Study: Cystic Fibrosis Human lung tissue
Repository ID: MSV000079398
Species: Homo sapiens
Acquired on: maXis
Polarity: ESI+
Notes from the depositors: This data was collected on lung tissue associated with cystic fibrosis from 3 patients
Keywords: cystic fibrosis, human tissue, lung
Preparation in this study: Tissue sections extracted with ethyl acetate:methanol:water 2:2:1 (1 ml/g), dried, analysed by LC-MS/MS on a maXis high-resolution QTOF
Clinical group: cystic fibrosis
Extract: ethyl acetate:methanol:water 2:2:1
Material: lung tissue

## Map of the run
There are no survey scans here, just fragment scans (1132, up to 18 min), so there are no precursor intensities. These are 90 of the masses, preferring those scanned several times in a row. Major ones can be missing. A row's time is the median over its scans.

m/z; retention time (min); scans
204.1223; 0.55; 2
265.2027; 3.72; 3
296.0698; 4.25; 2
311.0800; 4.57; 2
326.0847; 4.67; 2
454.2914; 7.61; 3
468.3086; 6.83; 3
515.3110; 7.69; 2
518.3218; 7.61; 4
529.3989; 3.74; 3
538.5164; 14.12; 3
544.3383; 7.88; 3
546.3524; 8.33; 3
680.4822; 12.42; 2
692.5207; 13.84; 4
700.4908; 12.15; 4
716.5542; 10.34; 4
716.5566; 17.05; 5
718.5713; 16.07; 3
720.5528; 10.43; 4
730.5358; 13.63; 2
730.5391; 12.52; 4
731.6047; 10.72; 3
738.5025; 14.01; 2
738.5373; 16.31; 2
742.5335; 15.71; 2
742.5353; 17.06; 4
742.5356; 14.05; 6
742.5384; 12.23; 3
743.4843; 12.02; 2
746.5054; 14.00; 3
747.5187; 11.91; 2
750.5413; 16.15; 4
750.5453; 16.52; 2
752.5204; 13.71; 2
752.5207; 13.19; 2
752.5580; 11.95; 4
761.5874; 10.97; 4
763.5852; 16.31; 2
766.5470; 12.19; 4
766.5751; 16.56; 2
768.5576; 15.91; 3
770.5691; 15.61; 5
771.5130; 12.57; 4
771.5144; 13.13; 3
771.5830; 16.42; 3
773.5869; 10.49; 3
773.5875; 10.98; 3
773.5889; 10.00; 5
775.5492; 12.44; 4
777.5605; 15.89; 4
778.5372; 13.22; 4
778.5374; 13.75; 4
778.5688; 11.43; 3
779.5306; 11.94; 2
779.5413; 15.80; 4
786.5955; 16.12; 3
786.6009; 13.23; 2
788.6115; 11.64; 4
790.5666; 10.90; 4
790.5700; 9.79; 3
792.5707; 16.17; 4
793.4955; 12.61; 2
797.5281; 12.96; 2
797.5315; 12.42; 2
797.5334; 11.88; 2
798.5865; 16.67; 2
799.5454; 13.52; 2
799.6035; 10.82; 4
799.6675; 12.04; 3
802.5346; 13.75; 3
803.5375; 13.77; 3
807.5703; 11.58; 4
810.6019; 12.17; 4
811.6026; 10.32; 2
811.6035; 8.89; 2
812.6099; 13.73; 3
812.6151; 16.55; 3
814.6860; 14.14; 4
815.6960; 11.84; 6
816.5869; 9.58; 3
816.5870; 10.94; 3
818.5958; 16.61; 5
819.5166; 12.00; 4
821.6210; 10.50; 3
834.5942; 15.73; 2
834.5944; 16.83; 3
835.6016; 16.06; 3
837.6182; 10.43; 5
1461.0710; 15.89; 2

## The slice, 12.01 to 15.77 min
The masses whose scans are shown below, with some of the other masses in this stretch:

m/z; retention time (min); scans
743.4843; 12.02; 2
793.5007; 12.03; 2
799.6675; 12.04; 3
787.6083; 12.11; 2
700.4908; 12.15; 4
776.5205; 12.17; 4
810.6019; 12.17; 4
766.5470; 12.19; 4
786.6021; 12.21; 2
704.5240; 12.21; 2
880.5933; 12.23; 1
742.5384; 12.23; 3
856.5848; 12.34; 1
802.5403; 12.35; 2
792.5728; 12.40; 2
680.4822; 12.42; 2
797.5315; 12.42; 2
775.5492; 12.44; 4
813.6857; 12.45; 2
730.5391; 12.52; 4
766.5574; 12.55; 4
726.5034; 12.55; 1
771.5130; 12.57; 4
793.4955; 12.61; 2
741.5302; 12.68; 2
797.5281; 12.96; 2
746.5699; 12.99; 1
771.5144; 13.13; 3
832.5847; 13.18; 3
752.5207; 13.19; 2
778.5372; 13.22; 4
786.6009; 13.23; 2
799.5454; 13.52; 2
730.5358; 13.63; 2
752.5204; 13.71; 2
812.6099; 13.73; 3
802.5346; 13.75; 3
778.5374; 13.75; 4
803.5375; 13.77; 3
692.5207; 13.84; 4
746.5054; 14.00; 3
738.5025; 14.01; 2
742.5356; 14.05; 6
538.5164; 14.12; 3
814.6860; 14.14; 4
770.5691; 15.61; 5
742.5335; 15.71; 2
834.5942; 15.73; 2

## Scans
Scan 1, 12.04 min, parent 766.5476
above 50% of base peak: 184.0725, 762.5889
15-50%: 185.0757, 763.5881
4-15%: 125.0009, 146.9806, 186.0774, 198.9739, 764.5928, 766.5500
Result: Tentative composition C40H79NO10P+. The selected precursor is its M+2 isotope peak. Estimated probability 0.50.

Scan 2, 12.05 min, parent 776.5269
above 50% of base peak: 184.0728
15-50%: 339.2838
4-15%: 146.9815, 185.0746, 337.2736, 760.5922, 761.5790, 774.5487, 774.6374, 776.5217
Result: Ion C44H75NO8P+, likely [M+H]+ of C44H74NO8P; structure open. Estimated probability 0.89. Likely class: Glycerophospholipids. This scan alone may not settle the call.
Annotated peaks:
337.2736 C21H37O3+
776.5217 C44H75NO8P+ (precursor)

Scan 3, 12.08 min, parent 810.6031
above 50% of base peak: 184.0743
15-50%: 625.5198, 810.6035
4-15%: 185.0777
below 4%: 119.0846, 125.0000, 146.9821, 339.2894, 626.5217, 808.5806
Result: Ion C46H85NO8P+, likely [M+H]+ of C46H84NO8P; structure open. Estimated probability 0.97. Likely class: Glycerophospholipids.

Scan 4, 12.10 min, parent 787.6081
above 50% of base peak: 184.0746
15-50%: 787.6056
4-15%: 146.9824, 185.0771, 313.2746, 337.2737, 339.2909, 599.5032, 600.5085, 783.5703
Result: Ion formula C44H85NO8P+; adduct and structure open. Estimated probability 0.92. Likely class: Glycerophospholipids. The selected precursor is its M+1 isotope peak.

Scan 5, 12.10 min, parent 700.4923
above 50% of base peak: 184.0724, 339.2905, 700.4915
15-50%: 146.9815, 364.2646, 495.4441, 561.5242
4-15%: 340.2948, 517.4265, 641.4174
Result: Ion C38H71NO8P+, likely [M+H]+ of C38H70NO8P; structure open. This scan alone may not settle the call. Estimated probability 0.88.
Annotated peaks:
339.2905 C24H37N+•
364.2646 C25H34NO+
495.4441 C34H57NO+•
561.5242 C37H69O3+
641.4174 C35H62O8P+ (C3H9N lost)
700.4915 C38H71NO8P+ (precursor)

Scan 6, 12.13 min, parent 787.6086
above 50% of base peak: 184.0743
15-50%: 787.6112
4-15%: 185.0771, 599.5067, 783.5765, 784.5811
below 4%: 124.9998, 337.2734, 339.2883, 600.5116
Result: Ion formula C44H85NO8P+; adduct and structure open. Estimated probability 0.97. Likely class: Glycerophospholipids. The selected precursor is its M+1 isotope peak.

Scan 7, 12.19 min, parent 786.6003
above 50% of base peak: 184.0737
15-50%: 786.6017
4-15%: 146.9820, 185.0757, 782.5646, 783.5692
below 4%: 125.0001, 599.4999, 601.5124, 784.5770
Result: Ion formula C44H85NO8P+; adduct and structure open. Estimated probability 1.00. Likely class: Glycerophospholipids.

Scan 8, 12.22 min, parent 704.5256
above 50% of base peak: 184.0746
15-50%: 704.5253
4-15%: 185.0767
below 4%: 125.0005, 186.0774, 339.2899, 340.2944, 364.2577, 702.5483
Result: Ion C38H75NO8P+, likely [M+H]+ of C38H74NO8P; structure open. Estimated probability 1.00. Likely class: Glycerophospholipids.

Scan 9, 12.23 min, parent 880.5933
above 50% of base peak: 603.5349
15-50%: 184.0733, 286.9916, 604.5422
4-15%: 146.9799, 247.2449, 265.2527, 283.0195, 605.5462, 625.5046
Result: Ion formula C45H87NO13P+; adduct and structure open. Estimated probability 0.92. Likely class: Glycerophospholipids.
Annotated peaks:
265.2527 C18H33O+
283.0195 C8H12O9P+
286.9916 C9H5NO10+•
603.5349 C39H71O4+
625.5046 C37H69O7+

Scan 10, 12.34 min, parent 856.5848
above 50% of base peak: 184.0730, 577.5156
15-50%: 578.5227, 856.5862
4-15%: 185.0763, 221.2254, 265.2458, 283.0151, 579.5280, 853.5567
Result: Ion C50H83NO8P+, likely [M+H]+ of C50H82NO8P; structure open. Estimated probability 0.94. Likely class: Glycerophospholipids.
Annotated peaks:
221.2254 C16H29+
283.0151 C15H8O4P+
577.5156 C37H69O4+
578.5227 C33H73NO4P+
856.5862 C50H83NO8P+ (precursor)

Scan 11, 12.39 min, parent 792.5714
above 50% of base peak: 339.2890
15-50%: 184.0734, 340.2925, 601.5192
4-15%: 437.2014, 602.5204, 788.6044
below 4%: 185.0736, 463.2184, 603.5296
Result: Ion formula C42H83NO10P+; adduct and structure open. Estimated probability 0.92. Likely class: Glycerophospholipids.
Annotated peaks:
339.2890 C21H39O3+
601.5192 C39H69O4+

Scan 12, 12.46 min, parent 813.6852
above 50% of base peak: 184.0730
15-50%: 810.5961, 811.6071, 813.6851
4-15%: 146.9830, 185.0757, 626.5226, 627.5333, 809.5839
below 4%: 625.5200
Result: Ion C47H94N2O6P+, likely [M+H]+ of C47H93N2O6P; structure open. Estimated probability 0.93. Likely class: Sphingolipids.
Annotated peaks:
626.5226 C37H73NO4P+
813.6851 C47H94N2O6P+ (precursor)

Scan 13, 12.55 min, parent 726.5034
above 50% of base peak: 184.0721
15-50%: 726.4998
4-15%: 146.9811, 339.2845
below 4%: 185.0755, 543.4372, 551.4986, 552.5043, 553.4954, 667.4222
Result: Ion C40H73NO8P+, likely [M+H]+ of C40H72NO8P; structure open. Estimated probability 0.91. Likely class: Glycerophospholipids.

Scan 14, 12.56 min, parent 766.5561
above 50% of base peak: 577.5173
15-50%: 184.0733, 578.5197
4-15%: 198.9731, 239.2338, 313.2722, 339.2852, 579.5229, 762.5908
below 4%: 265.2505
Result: PG 34:1, C40H77O10P, [M+NH4]+; phosphatidylglycerol (or its isomer BMP) by its class-specific fragments.
Annotated peaks:
313.2722 C19H37O3+
577.5173 C37H69O4+

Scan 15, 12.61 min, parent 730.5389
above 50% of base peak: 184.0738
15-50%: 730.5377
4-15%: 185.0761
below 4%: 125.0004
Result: Ion C40H77NO8P+, likely [M+H]+ of C40H76NO8P; structure open. Estimated probability 0.94. Likely class: Glycerophospholipids.

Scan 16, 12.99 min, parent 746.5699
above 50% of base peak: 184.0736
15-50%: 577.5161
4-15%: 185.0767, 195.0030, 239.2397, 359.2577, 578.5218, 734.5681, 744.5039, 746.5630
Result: Ion C41H81NO8P+, likely [M+H]+ of C41H80NO8P; structure open. Estimated probability 1.00. Likely class: Glycerophospholipids.
Annotated peaks:
359.2577 C23H35O3+
577.5161 C37H69O4+
746.5630 C41H81NO8P+ (precursor)

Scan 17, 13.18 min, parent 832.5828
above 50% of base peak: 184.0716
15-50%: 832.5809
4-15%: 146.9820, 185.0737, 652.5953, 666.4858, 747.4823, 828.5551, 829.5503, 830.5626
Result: Ion formula C48H83NO8P+; adduct and structure open. Estimated probability 0.99. Likely class: Glycerophospholipids.

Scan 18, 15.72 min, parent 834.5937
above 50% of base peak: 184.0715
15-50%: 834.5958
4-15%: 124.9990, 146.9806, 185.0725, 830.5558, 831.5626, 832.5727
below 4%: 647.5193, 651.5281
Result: Ion formula C48H85NO8P+; adduct and structure open. Estimated probability 1.00. Likely class: Glycerophospholipids.

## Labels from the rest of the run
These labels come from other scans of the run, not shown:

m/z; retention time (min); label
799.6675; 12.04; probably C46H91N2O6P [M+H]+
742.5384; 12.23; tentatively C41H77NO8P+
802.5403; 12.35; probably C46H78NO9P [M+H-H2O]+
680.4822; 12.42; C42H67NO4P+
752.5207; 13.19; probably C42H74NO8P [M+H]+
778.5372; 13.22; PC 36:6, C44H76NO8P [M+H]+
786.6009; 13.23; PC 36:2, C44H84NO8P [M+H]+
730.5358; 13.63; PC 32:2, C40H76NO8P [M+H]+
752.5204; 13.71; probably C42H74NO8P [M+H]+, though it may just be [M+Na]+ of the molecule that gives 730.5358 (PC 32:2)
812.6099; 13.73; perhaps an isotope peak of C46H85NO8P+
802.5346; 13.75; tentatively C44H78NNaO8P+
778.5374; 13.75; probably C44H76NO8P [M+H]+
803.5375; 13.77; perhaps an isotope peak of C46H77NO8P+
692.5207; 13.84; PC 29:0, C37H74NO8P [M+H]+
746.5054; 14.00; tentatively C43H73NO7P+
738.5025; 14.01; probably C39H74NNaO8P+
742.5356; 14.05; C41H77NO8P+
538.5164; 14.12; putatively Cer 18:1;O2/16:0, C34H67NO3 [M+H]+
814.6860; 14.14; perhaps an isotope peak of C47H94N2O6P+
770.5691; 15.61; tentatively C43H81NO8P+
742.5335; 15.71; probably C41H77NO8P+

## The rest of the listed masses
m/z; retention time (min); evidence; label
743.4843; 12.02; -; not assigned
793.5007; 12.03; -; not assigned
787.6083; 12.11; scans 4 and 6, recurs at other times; perhaps an isotope peak of C44H85NO8P+ (perhaps background, or a peak's tail)
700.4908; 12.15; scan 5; probably C38H70NO8P [M+H]+
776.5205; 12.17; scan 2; probably C44H74NO8P [M+H]+
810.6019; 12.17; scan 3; probably C46H84NO8P [M+H]+
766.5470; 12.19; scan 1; perhaps an isotope peak of C40H79NO10P+
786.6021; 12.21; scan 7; C44H85NO8P+
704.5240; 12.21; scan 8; probably C38H74NO8P [M+H]+
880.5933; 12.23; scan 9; C45H87NO13P+
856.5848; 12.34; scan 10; probably C50H82NO8P [M+H]+
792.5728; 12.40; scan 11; C42H83NO10P+
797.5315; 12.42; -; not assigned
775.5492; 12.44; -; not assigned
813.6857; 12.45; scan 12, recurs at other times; probably C47H93N2O6P [M+H]+ (perhaps background, or a peak's tail)
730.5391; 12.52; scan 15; probably C40H76NO8P [M+H]+
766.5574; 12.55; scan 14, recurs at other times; PG 34:1 or its isomer BMP, C40H77O10P [M+NH4]+ (perhaps background, or a peak's tail)
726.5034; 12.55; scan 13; probably C40H72NO8P [M+H]+
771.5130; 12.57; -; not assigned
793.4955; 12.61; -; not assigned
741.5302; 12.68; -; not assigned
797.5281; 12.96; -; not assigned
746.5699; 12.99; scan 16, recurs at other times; probably C41H80NO8P [M+H]+ (perhaps background, or a peak's tail)
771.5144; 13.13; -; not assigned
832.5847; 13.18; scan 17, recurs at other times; C48H83NO8P+ (perhaps background, or a peak's tail)
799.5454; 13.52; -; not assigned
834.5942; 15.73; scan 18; C48H85NO8P+